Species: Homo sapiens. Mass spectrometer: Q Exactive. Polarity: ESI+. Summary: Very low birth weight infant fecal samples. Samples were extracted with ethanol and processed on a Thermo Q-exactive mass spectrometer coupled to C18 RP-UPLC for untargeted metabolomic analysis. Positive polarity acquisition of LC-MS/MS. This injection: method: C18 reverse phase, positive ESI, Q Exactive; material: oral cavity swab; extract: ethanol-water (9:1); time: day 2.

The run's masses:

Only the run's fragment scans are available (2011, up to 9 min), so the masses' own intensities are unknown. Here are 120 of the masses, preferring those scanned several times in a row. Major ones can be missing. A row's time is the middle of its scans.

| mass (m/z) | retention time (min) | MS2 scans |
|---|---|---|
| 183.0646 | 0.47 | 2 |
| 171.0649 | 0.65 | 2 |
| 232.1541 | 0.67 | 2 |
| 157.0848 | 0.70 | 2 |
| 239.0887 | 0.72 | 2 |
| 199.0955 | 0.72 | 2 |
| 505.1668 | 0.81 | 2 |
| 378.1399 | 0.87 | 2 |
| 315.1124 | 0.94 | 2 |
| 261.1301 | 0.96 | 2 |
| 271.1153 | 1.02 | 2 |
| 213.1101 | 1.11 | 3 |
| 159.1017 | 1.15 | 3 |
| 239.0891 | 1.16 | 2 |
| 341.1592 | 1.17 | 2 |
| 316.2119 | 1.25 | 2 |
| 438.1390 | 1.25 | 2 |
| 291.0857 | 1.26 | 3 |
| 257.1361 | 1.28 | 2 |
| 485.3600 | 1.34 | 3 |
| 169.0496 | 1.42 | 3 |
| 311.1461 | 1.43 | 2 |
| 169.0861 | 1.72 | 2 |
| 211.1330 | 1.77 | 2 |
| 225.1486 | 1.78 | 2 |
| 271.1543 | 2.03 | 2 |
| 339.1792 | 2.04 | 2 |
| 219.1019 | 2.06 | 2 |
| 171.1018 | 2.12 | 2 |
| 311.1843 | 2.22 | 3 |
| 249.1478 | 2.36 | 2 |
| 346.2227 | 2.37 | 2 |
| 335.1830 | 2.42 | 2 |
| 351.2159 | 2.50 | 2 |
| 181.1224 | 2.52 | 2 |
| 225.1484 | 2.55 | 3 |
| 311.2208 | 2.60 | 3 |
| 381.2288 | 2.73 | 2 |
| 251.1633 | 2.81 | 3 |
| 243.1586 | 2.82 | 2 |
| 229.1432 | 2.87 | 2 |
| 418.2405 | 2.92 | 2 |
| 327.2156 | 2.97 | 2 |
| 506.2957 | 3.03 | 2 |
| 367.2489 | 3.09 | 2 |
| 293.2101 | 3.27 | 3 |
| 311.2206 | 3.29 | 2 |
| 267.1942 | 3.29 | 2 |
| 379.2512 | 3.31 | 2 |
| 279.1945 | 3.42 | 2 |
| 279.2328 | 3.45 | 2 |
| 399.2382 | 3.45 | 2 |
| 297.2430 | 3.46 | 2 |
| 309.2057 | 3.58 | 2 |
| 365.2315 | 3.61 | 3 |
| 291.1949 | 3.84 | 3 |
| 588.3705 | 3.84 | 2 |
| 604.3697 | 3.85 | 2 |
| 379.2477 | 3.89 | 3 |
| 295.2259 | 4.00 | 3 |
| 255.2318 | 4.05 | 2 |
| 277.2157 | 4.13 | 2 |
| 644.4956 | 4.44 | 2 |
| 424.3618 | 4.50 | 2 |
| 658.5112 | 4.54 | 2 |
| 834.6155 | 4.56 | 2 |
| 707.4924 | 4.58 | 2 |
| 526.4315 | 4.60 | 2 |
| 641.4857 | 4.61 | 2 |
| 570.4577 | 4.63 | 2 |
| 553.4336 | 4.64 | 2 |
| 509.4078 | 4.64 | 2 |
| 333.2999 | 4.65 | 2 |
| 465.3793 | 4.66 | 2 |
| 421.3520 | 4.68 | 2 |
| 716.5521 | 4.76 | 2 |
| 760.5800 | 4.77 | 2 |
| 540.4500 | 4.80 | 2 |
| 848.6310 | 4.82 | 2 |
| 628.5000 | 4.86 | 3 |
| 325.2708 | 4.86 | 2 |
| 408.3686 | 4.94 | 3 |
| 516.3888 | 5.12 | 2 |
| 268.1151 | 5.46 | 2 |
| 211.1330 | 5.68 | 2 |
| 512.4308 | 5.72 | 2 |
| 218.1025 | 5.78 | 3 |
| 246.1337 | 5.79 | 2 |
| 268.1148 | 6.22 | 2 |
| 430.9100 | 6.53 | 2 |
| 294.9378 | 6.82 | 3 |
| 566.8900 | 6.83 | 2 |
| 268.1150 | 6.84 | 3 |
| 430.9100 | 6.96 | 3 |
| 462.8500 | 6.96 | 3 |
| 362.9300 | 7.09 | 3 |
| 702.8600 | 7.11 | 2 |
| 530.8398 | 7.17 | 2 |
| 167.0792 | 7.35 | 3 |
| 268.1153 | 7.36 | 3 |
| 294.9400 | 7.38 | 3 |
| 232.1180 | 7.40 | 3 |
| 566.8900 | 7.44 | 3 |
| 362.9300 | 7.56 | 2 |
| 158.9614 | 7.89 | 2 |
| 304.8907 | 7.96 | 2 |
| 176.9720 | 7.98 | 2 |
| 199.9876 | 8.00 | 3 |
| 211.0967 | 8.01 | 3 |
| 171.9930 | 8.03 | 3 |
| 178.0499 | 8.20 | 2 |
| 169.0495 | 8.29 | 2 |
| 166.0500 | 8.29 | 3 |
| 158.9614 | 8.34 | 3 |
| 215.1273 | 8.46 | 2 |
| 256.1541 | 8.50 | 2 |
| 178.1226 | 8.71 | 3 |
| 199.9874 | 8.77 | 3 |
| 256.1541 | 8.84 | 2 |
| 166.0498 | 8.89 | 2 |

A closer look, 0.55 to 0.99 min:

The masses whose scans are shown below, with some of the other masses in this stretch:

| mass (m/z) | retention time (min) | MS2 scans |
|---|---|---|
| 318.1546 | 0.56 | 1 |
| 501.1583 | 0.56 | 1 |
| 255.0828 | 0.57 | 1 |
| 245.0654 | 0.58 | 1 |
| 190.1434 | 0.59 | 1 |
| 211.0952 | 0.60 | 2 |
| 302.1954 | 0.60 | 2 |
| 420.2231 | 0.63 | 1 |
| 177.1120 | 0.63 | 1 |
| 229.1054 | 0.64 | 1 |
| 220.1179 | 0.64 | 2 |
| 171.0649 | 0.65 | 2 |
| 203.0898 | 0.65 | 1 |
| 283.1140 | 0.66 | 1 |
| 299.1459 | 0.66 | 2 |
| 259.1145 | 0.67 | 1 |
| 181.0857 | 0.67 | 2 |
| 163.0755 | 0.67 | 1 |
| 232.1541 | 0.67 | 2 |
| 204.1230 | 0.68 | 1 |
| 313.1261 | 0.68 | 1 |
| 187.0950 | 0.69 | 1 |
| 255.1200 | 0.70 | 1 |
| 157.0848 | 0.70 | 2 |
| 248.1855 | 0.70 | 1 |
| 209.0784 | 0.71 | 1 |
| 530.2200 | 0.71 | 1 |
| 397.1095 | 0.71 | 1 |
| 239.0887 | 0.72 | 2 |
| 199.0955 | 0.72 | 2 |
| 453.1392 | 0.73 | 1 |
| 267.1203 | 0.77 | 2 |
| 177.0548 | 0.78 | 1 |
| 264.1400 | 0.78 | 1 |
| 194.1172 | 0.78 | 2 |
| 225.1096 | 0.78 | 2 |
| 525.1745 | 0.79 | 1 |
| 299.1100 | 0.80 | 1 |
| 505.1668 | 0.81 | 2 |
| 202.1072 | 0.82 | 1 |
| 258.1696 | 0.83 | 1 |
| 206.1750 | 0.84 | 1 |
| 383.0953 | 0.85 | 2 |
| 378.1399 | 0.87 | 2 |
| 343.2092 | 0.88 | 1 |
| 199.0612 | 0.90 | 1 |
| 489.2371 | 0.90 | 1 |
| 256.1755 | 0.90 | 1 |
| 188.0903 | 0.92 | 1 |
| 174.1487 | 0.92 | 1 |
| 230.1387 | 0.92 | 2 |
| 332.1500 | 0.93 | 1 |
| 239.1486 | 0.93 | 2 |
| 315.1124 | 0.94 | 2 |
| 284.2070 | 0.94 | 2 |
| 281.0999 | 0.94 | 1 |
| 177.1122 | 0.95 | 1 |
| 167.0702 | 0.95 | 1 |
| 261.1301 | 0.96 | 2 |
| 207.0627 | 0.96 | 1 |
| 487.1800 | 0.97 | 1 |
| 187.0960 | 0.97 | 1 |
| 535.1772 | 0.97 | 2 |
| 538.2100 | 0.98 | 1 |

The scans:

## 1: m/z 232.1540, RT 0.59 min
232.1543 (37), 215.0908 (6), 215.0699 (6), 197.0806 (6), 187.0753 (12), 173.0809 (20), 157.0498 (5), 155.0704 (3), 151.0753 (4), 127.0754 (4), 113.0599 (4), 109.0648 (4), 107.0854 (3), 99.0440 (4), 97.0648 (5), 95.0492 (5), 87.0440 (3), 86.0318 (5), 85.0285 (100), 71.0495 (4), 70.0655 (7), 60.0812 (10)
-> CAR 4:0, C11H21NO4, [M+H]+; acylcarnitine by its class-specific fragments.
Fragment ions:
- 232.1543 precursor
- 173.0809 C8H13O4+ (loss of C3H9N)
- 151.0753 C9H11O2+
- 127.0754 C7H11O2+
- 113.0599 C6H9O2+
- 109.0648 C7H9O+
- 99.0440 C5H7O2+
- 97.0648 C6H9O+
- 95.0492 C6H7O+
- 85.0285 C4H5O2+
- 70.0655 C4H8N+
- 60.0812 C3H10N+

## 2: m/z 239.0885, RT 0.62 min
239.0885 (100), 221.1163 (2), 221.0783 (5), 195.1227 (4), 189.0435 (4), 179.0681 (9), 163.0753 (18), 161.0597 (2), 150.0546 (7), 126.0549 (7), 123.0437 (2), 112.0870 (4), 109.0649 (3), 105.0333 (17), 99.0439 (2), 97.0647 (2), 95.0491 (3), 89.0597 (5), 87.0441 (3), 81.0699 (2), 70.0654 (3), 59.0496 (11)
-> Precursor loses H2O to 221.0783, C2H4O2 to 179.0681. By mass alone: 89.0597 C4H9O2+, 87.0441 C4H7O2+, 81.0699 C6H9+, 59.0496 C3H7O+. Possible markers: 89.0597 (polyethylene glycol unit). Ranked ion formulas (unconfirmed): C6H16N4O4P+, score 0.24. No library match.

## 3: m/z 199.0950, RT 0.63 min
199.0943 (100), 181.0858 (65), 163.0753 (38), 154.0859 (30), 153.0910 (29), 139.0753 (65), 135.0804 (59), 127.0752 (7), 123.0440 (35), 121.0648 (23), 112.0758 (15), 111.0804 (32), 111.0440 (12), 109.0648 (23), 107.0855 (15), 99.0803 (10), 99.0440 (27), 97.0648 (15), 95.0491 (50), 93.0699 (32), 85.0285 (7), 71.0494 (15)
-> Precursor loses H2O to 181.0858. By mass alone: 107.0855 C8H11+, 93.0699 C7H9+, 85.0285 C4H5O2+. No formula scored well. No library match.

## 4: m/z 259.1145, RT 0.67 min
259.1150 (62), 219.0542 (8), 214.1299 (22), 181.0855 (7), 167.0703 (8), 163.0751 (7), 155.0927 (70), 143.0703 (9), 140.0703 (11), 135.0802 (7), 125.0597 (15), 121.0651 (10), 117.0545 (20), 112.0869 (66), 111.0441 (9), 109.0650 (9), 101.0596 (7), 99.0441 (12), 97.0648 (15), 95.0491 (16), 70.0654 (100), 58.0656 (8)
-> By mass alone: 117.0545 C5H9O3+, 58.0656 C3H8N+. No formula scored well. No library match.

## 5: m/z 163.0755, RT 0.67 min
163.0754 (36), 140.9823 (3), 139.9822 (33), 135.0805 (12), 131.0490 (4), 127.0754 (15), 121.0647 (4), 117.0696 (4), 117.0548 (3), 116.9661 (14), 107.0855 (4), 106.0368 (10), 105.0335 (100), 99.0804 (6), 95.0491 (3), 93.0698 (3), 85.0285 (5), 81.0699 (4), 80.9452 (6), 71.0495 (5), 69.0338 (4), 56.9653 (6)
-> C10H11O2+; most likely C10H10O2 as [M+H]+. No structure assigned.
Fragment ions:
- 163.0754 precursor
- 121.0647 C8H9O+ (loss of C2H2O)
- 107.0855 C8H11+ (loss of C2O2)
- 105.0335 C7H5O+ (loss of C3H6O)
- 85.0285 C4H5O2+ (loss of C6H6)
- 81.0699 C6H9+ (loss of C4H2O2)
- 71.0495 C4H7O+ (loss of C6H4O)
Ranked candidates for C10H10O2 [M+H]+:
- Benzoylacetone, CC(=O)CC(=O)c1ccccc1 0.07
- Allyl benzoate, C=CCOC(=O)c1ccccc1 0.07
- something else 0.86

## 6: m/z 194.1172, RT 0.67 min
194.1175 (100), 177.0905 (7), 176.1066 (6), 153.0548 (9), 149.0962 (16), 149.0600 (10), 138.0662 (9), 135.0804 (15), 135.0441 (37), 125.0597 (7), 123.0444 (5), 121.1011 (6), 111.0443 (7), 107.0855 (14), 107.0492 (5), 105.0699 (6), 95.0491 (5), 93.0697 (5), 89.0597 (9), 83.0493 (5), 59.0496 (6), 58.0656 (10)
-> Ion formula C11H16NO2+; adduct and structure open.
Fragment ions:
- 194.1175 precursor
- 177.0905 C11H13O2+ (loss of NH3)
- 176.1066 C11H14NO+ (loss of H2O)
- 149.0962 C10H13O+ (loss of CH3NO)
- 149.0600 C9H9O2+ (loss of C2H7N)
- 135.0441 C8H7O2+ (loss of C3H9N)
- 125.0597 C7H9O2+ (loss of C4H7N)
- 123.0444 C7H7O2+ (loss of C4H9N)
- 111.0443 C6H7O2+ (loss of C5H9N)
- 107.0855 C8H11+ (loss of C3H5NO2)
- 107.0492 C7H7O+ (loss of C4H9NO)
- 105.0699 C8H9+ (loss of C3H7NO2)
- 95.0491 C6H7O+ (loss of C5H9NO)
- 93.0697 C7H9+
- 83.0493 C5H7O+
- 59.0496 C3H7O+

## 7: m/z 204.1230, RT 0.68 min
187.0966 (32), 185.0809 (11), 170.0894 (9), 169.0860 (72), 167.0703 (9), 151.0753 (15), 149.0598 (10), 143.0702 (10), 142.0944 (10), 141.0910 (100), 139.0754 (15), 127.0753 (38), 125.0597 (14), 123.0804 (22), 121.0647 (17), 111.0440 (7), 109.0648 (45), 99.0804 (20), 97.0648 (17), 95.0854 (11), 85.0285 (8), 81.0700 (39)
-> C9H18NO4+; most likely C9H14O4 as [M+NH4]+. No structure assigned.
Fragment ions:
- 187.0966 C9H15O4+ (loss of NH3)
- 169.0860 C9H13O3+ (loss of H2O + NH3)
- 151.0753 C9H11O2+ (loss of 2 H2O + NH3)
- 143.0702 C7H11O3+ (loss of C2H7NO)
- 141.0910 C8H13O2+ (loss of CH5NO2)
- 139.0754 C8H11O2+
- 127.0753 C7H11O2+ (loss of C2H7NO2)
- 125.0597 C7H9O2+
- 121.0647 C8H9O+
- 111.0440 C6H7O2+
- 109.0648 C7H9O+
- 99.0804 C6H11O+
- 97.0648 C6H9O+
- 95.0854 C7H11+
- 85.0285 C4H5O2+
- 81.0700 C6H9+

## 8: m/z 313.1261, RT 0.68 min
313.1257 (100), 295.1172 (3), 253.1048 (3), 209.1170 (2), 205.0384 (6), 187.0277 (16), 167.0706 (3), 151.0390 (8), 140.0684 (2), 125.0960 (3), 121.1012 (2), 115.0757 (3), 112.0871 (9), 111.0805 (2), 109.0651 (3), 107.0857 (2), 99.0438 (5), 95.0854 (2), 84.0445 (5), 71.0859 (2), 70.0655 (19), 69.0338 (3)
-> Tentative composition C14H18N4NaO3+. Another ion of the same compound would help confirm this.
Fragment ions:
- 313.1257 precursor
- 295.1172 C14H16N4NaO2+ (loss of H2O)
- 253.1048 C12H14N4NaO+ (loss of C2H4O2)
- 209.1170 C12H17O3+
- 167.0706 C9H11O3+
- 151.0390 C8H7O3+
- 140.0684 C5H11NNaO2+
- 115.0757 C6H11O2+
- 112.0871 C5H10N3+
- 111.0805 C7H11O+
- 109.0651 C7H9O+
- 107.0857 C8H11+
- 99.0438 C5H7O2+
- 95.0854 C7H11+
- 84.0445 C4H6NO+
- 71.0859 C5H11+
- 70.0655 C4H8N+
- 69.0338 C4H5O+

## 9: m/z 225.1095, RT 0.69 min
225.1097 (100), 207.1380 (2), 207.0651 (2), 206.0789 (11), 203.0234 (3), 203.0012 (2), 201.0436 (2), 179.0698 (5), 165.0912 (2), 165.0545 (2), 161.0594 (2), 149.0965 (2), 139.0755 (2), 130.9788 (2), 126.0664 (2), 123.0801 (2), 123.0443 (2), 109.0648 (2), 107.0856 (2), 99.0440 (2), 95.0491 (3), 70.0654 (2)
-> By mass alone: 70.0654 C4H8N+. Possible markers: 70.0654 (proline immonium). No formula scored well. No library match.

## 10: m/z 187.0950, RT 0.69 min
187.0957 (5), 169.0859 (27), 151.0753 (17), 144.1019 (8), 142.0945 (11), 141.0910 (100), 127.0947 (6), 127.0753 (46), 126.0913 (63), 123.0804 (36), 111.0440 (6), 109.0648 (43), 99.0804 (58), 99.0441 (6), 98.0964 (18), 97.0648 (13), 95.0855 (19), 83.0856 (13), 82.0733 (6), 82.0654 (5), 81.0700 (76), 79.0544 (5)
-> Appears at about the same time as scan 7, and the two masses fit one molecule, C9H14O4, as [M+NH4]+ there and [M+H]+ here. The ion is then C9H15O4+.
Fragment ions:
- 187.0957 precursor
- 169.0859 C9H13O3+ (loss of H2O)
- 151.0753 C9H11O2+ (loss of 2 H2O)
- 141.0910 C8H13O2+ (loss of CH2O2)
- 127.0753 C7H11O2+ (loss of C2H4O2)
- 111.0440 C6H7O2+ (loss of C3H8O2)
- 109.0648 C7H9O+ (loss of C2H6O3)
- 99.0804 C6H11O+ (loss of C3H4O3)
- 99.0441 C5H7O2+ (loss of C4H8O2)
- 97.0648 C6H9O+ (loss of C3H6O3)
- 95.0855 C7H11+ (loss of C2H4O4)
- 83.0856 C6H11+
- 81.0700 C6H9+
- 79.0544 C6H7+

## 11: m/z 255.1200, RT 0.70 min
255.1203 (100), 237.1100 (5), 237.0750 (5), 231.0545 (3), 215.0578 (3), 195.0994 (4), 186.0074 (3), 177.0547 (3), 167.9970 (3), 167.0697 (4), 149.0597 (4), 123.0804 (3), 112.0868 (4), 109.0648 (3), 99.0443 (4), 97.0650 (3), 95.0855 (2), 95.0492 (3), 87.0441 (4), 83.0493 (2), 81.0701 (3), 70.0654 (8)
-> Precursor loses H2O to 237.1100, C2H4O2 to 195.0994. By mass alone: 95.0855 C7H11+, 87.0441 C4H7O2+, 81.0701 C6H9+, 70.0654 C4H8N+. Possible markers: 70.0654 (proline immonium). No formula scored well. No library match.

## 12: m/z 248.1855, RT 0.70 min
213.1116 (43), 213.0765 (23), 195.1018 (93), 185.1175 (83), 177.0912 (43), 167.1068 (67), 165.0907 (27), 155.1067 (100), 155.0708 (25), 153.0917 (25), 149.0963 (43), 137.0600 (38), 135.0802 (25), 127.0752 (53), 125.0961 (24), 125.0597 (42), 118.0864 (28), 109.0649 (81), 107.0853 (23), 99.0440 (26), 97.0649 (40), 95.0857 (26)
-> Tentative composition C12H26NO4+.
Fragment ions:
- 185.1175 C10H17O3+
- 167.1068 C10H15O2+
- 155.1067 C9H15O2+
- 153.0917 C9H13O2+
- 149.0963 C10H13O+
- 127.0752 C7H11O2+
- 125.0597 C7H9O2+
- 109.0649 C7H9O+
- 107.0853 C8H11+
- 99.0440 C5H7O2+
- 97.0649 C6H9O+
- 95.0857 C7H11+

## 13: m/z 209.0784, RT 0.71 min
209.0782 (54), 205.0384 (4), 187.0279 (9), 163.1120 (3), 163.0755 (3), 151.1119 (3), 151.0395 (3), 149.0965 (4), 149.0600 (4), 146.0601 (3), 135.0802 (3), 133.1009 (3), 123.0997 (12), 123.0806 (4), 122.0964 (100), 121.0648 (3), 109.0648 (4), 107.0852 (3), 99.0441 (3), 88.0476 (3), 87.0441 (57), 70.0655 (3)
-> Appears at about the same time as scan 7, and the two masses fit one molecule, C9H14O4, as [M+NH4]+ there and [M+Na]+ here. So this ion is probably C9H14NaO4+.

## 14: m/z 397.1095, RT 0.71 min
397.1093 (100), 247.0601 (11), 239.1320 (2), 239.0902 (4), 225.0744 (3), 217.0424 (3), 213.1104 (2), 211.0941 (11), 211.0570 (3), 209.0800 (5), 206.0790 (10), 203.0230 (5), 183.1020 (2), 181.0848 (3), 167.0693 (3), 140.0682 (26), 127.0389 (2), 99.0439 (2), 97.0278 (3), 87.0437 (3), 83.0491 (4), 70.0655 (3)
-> By mass alone: 87.0437 C4H7O2+, 70.0655 C4H8N+. No formula scored well. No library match.

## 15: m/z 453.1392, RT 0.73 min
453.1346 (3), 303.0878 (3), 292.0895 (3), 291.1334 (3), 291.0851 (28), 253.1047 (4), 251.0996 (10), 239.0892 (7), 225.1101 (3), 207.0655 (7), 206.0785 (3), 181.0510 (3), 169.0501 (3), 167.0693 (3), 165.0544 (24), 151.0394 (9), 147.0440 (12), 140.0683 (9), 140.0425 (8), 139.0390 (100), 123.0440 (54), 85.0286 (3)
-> C21H25O11+; most likely C21H24O11 as [M+H]+. No structure assigned.
Fragment ions:
- 453.1346 precursor
- 291.0851 C15H15O6+
- 207.0655 C11H11O4+
- 165.0544 C9H9O3+
- 151.0394 C8H7O3+
- 147.0440 C9H7O2+
- 139.0390 C7H7O3+
- 123.0440 C7H7O2+
Ranked candidates for C21H24O11 [M+H]+:
- Catechin 7-O-glucopyranoside, OCC1OC(Oc2cc(O)c3c(c2)OC(c2ccc(O)c(O)c2)C(O)C3)C(O)C(O)C1O 0.50
- Catechin-5-O-glucoside, OCC1OC(Oc2cc(O)cc3c2CC(O)C(c2ccc(O)c(O)c2)O3)C(O)C(O)C1O 0.17
- Catechin 4'-O-glucopyranoside, OCC1OC(Oc2ccc(C3Oc4cc(O)cc(O)c4CC3O)cc2O)C(O)C(O)C1O 0.07
- Catechin 3'-glucoside, OCC1OC(Oc2cc(C3Oc4cc(O)cc(O)c4CC3O)ccc2O)C(O)C(O)C1O 0.05
- something else 0.21

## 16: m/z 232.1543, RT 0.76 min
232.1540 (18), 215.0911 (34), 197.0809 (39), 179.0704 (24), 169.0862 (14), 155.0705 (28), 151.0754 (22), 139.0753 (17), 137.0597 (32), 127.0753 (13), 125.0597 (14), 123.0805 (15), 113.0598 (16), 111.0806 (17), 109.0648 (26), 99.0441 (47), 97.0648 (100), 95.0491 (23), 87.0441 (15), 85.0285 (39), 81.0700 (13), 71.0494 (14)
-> C11H22NO4+; most likely C11H18O4 as [M+NH4]+. No structure assigned.
Fragment ions:
- 232.1540 precursor
- 169.0862 C9H13O3+
- 155.0705 C8H11O3+
- 151.0754 C9H11O2+
- 139.0753 C8H11O2+
- 137.0597 C8H9O2+
- 127.0753 C7H11O2+
- 125.0597 C7H9O2+
- 113.0598 C6H9O2+
- 111.0806 C7H11O+
- 109.0648 C7H9O+
- 99.0441 C5H7O2+
- 97.0648 C6H9O+
- 95.0491 C6H7O+
- 87.0441 C4H7O2+
- 85.0285 C4H5O2+
- 81.0700 C6H9+
- 71.0494 C4H7O+

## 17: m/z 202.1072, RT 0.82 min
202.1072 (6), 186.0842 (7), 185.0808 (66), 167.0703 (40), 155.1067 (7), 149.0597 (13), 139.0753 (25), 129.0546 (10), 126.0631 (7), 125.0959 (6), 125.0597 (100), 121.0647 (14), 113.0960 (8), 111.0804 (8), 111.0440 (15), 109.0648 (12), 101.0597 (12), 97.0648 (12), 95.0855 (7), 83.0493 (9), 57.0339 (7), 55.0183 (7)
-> Ion formula C9H16NO4+; adduct and structure open.
Fragment ions:
- 202.1072 precursor
- 185.0808 C9H13O4+ (loss of NH3)
- 167.0703 C9H11O3+ (loss of H2O + NH3)
- 149.0597 C9H9O2+ (loss of 2 H2O + NH3)
- 139.0753 C8H11O2+ (loss of CH5NO2)
- 129.0546 C6H9O3+ (loss of C3H7NO)
- 125.0597 C7H9O2+ (loss of C2H7NO2)
- 121.0647 C8H9O+
- 113.0960 C7H13O+ (loss of C2H3NO3)
- 111.0804 C7H11O+ (loss of C2H5NO3)
- 111.0440 C6H7O2+ (loss of C3H9NO2)
- 109.0648 C7H9O+ (loss of C2H7NO3)
- 101.0597 C5H9O2+
- 97.0648 C6H9O+
- 95.0855 C7H11+
- 83.0493 C5H7O+
- 57.0339 C3H5O+
- 55.0183 C3H3O+

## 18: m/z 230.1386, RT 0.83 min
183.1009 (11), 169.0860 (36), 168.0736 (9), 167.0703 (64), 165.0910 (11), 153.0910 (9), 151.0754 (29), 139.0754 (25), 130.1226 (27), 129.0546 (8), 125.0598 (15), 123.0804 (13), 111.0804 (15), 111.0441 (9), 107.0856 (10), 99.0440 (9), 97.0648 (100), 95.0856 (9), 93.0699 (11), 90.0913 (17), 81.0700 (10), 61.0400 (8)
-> Ion formula C11H20NO4+; adduct and structure open.
Fragment ions:
- 183.1009 C10H15O3+ (loss of CH5NO)
- 169.0860 C9H13O3+ (loss of C2H7NO)
- 167.0703 C9H11O3+
- 165.0910 C10H13O2+
- 153.0910 C9H13O2+ (loss of C2H7NO2)
- 151.0754 C9H11O2+
- 139.0754 C8H11O2+ (loss of C3H9NO2)
- 129.0546 C6H9O3+
- 125.0598 C7H9O2+
- 111.0804 C7H11O+
- 111.0441 C6H7O2+
- 107.0856 C8H11+
- 99.0440 C5H7O2+
- 97.0648 C6H9O+
- 95.0856 C7H11+
- 93.0699 C7H9+
- 81.0700 C6H9+

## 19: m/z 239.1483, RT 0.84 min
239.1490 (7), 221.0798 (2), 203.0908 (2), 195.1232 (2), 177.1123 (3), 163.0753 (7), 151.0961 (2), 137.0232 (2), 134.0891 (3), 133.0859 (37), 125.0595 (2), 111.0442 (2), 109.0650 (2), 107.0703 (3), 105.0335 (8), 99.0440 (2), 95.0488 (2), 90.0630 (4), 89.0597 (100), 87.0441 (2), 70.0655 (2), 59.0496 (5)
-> Ion formula C10H23O6+; adduct and structure open. May be an in-source fragment.
Fragment ions:
- 239.1490 precursor
- 133.0859 C6H13O3+
- 105.0335 C7H5O+
- 89.0597 C4H9O2+
- 59.0496 C3H7O+

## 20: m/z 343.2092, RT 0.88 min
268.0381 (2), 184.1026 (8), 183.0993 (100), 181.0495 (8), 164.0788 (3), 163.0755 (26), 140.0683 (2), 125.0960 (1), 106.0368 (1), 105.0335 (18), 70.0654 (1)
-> Ion formula C16H32NaO6+; adduct and structure open.
Fragment ions:
- 183.0993 C8H16NaO3+
- 163.0755 C10H11O2+
- 105.0335 C7H5O+

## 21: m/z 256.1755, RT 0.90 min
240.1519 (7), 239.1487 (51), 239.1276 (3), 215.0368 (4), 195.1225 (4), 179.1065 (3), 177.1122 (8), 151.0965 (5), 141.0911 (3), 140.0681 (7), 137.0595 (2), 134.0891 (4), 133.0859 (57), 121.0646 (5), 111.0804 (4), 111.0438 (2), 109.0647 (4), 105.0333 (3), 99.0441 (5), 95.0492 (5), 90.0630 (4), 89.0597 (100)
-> Tentatively pentaethylene glycol, OCCOCCOCCOCCOCCO (C10H22O6, [M+NH4]+).
Fragment ions:
- 239.1487 C10H23O6+ (loss of NH3)
- 195.1225 C8H19O5+ (loss of C2H7NO)
- 177.1122 C8H17O4+
- 151.0965 C6H15O4+
- 133.0859 C6H13O3+
- 121.0646 C8H9O+
- 111.0804 C7H11O+
- 99.0441 C5H7O2+
- 95.0492 C6H7O+
- 89.0597 C4H9O2+
Ranked candidates for C10H22O6 [M+NH4]+:
- pentaethylene glycol, OCCOCCOCCOCCOCCO 0.62
- something else 0.38

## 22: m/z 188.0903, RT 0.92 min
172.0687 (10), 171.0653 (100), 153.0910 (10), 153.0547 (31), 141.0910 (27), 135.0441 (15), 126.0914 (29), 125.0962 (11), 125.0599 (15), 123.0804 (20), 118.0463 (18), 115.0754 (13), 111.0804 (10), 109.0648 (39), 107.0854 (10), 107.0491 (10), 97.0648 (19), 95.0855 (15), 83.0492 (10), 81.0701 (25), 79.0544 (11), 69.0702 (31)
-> Ion formula C8H14NO4+; adduct and structure open.
Fragment ions:
- 171.0653 C8H11O4+ (loss of NH3)
- 153.0547 C8H9O3+ (loss of H2O + NH3)
- 135.0441 C8H7O2+ (loss of 2 H2O + NH3)
- 125.0599 C7H9O2+ (loss of CH5NO2)
- 115.0754 C6H11O2+ (loss of C2H3NO2)
- 111.0804 C7H11O+ (loss of CH3NO3)
- 109.0648 C7H9O+ (loss of CH5NO3)
- 107.0491 C7H7O+
- 97.0648 C6H9O+ (loss of C2H5NO3)
- 95.0855 C7H11+ (loss of CH3NO4)
- 83.0492 C5H7O+
- 81.0701 C6H9+
- 79.0544 C6H7+
- 69.0702 C5H9+

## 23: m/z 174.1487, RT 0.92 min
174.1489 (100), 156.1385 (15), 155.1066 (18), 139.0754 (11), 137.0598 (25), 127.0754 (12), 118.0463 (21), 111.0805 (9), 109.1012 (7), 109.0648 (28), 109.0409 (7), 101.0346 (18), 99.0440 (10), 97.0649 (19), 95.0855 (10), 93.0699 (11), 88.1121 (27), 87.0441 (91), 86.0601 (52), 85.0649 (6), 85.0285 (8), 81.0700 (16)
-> C9H20NO2+; most likely C9H19NO2 as [M+H]+. No structure assigned.
Fragment ions:
- 174.1489 precursor
- 156.1385 C9H18NO+ (loss of H2O)
- 111.0805 C7H11O+
- 109.1012 C8H13+
- 97.0649 C6H9O+
- 95.0855 C7H11+
- 93.0699 C7H9+
- 88.1121 C5H14N+ (loss of C4H6O2)
- 87.0441 C4H7O2+ (loss of C5H13N)
- 86.0601 C4H8NO+ (loss of C5H12O)
- 85.0649 C5H9O+ (loss of C4H11NO)
- 85.0285 C4H5O2+
- 81.0700 C6H9+
Ranked candidates for C9H19NO2 [M+H]+:
- 4-(pentylamino)butanoic acid, CCCCCNCCCC(=O)O 0.37
- 4-(3-methylbutylamino)butanoic acid, CC(C)CCNCCCC(=O)O 0.05
- 4-(2-methylbutylamino)butanoic acid, CCC(C)CNCCCC(=O)O 0.04
- something else 0.54

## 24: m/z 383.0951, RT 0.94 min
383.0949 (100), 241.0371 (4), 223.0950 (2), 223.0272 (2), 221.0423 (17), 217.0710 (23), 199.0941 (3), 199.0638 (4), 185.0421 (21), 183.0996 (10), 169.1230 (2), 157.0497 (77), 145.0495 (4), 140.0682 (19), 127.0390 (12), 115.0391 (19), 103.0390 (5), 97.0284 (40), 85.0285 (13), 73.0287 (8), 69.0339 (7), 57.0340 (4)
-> C15H20NaO10+; most likely C15H20O10 as [M+Na]+. No structure assigned.
Fragment ions:
- 383.0949 precursor
- 221.0423 C9H10NaO5+
- 217.0710 C9H13O6+
- 199.0941 C8H16NaO4+
- 185.0421 C6H10NaO5+
- 183.0996 C8H16NaO3+
- 157.0497 C7H9O4+
- 145.0495 C6H9O4+
- 127.0390 C6H7O3+
- 115.0391 C5H7O3+
- 103.0390 C4H7O3+
- 97.0284 C5H5O2+
- 85.0285 C4H5O2+
- 73.0287 C3H5O2+
- 69.0339 C4H5O+
- 57.0340 C3H5O+

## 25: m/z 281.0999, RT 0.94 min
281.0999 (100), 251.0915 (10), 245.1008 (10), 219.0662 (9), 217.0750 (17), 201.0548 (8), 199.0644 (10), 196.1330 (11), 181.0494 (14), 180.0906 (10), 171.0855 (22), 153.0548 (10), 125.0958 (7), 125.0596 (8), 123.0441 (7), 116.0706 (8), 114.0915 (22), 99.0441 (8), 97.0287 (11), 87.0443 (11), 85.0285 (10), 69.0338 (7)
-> By mass alone: 116.0706 C5H10NO2+, 87.0443 C4H7O2+, 85.0285 C4H5O2+. No formula scored well. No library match.

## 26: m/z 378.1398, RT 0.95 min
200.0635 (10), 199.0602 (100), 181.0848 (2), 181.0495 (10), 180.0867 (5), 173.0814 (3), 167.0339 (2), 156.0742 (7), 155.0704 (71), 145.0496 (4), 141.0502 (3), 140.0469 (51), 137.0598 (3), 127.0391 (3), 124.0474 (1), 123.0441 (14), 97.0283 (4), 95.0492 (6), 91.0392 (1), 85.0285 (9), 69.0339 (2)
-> Appears at about the same time as scan 24, and the two masses fit one molecule, C15H20O10, as [M+Na]+ there and [M+NH4]+ here. [M+NH4]+ of C15H20O10: Glucosyringic acid, COc1cc(C(=O)O)cc(OC)c1OC1OC(CO)C(O)C(O)C1O, or an isomer much like it. Class: Tannins.
Fragment ions:
- 199.0602 C9H11O5+
- 181.0495 C9H9O4+
- 180.0867 C6H14NO5+
- 155.0704 C8H11O3+
- 145.0496 C6H9O4+
- 140.0469 C7H8O3+•
- 123.0441 C7H7O2+
- 95.0492 C6H7O+
- 85.0285 C4H5O2+
Ranked candidates for C15H20O10 [M+NH4]+:
- Glucosyringic acid, COc1cc(C(=O)O)cc(OC)c1OC1OC(CO)C(O)C(O)C1O 0.40
- Benzoic acid + 1O, 2MeO, O-Hex, COc1cc(C(=O)OC2OC(CO)C(O)C(O)C2O)cc(OC)c1O 0.12
- something else 0.48

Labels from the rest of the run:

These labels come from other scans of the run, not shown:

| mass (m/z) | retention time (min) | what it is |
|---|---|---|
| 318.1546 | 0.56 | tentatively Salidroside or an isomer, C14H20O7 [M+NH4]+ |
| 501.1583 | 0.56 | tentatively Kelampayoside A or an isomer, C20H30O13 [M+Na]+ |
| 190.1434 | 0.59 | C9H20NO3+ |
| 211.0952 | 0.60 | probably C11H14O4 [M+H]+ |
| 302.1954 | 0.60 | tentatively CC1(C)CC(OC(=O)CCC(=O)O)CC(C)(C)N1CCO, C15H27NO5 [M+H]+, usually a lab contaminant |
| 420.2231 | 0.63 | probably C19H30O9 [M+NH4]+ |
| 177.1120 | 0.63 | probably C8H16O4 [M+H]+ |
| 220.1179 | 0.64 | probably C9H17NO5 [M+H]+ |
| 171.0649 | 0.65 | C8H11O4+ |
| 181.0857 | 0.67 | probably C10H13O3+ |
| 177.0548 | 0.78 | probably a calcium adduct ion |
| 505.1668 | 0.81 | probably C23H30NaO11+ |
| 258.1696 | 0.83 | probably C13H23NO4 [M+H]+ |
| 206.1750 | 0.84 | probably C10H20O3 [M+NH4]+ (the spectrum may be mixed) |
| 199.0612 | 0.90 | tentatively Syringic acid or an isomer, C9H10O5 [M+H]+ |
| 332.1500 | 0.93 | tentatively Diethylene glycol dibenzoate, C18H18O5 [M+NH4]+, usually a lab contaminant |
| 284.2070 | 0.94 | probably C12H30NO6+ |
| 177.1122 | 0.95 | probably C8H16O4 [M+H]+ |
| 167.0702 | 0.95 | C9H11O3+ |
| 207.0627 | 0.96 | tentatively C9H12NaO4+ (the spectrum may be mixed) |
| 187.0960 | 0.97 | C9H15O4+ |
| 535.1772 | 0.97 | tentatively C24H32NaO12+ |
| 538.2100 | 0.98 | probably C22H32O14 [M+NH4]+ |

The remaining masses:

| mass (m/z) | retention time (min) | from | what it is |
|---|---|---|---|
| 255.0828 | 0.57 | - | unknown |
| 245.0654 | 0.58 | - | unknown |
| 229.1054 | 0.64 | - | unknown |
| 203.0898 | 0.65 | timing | probably [M+H-NH3]+ of the molecule that gives 220.1179 (C9H17NO5) |
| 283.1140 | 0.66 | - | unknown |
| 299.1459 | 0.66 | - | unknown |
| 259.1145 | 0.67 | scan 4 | unknown |
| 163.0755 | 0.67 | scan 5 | probably C10H10O2 [M+H]+ |
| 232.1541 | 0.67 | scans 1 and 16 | CAR 4:0, C11H21NO4 [M+H]+ |
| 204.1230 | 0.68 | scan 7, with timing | probably [M+NH4]+ of the molecule that gives 187.0950 (C9H14O4) |
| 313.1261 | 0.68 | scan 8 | tentatively C14H18N4NaO3+ |
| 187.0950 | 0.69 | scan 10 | probably C9H14O4 [M+H]+ |
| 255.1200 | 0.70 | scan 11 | unknown |
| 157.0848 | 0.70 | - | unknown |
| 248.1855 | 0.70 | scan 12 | tentatively C12H26NO4+ |
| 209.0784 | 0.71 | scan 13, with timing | probably [M+Na]+ of the molecule that gives 187.0950 (C9H14O4) |
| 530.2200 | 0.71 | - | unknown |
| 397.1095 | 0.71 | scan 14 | unknown |
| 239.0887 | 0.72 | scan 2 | unknown |
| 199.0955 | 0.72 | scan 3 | unknown |
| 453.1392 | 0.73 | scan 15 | probably C21H24O11 [M+H]+ |
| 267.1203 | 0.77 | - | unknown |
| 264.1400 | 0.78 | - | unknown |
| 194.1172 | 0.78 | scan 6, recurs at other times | C11H16NO2+ (perhaps background, or a peak's tail) |
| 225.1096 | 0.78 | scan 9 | unknown |
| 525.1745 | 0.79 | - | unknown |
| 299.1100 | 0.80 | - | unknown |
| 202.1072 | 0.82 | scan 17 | C9H16NO4+ |
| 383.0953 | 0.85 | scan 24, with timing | probably [M+Na]+ of the molecule that gives 378.1399 (Glucosyringic acid or an isomer) |
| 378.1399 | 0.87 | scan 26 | Glucosyringic acid or an isomer, C15H20O10 [M+NH4]+ |
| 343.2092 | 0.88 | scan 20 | C16H32NaO6+ |
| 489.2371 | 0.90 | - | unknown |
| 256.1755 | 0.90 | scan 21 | tentatively pentaethylene glycol, C10H22O6 [M+NH4]+, usually a lab contaminant |
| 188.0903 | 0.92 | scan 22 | C8H14NO4+ |
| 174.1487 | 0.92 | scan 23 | probably C9H19NO2 [M+H]+ |
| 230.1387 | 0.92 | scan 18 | C11H20NO4+ |
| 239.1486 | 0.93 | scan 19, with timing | probably [M+H]+ of the molecule that gives 256.1755 (tentatively pentaethylene glycol), usually a lab contaminant |
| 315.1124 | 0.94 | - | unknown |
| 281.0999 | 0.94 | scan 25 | unknown |
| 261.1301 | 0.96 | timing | probably [M+Na]+ of the molecule that gives 256.1755 (tentatively pentaethylene glycol), usually a lab contaminant |
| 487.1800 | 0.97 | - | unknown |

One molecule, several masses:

- At 0.64 min, 2 masses probably come from one molecule, C9H17NO5: 220.1179 [M+H]+ and 203.0898 [M+H-NH3]+.
- At 0.69 min, 3 masses probably come from one molecule, C9H14O4: 187.0950 [M+H]+, 209.0784 [M+Na]+ and 204.1230 [M+NH4]+.
- At 0.87 min, 2 masses probably come from one molecule, Glucosyringic acid or an isomer (C15H20O10): 378.1399 [M+NH4]+ and 383.0953 [M+Na]+.
- At 0.90 min, 3 masses probably come from one molecule, tentatively pentaethylene glycol (C10H22O6), usually a lab contaminant: 256.1755 [M+NH4]+, 239.1486 [M+H]+ and 261.1301 [M+Na]+.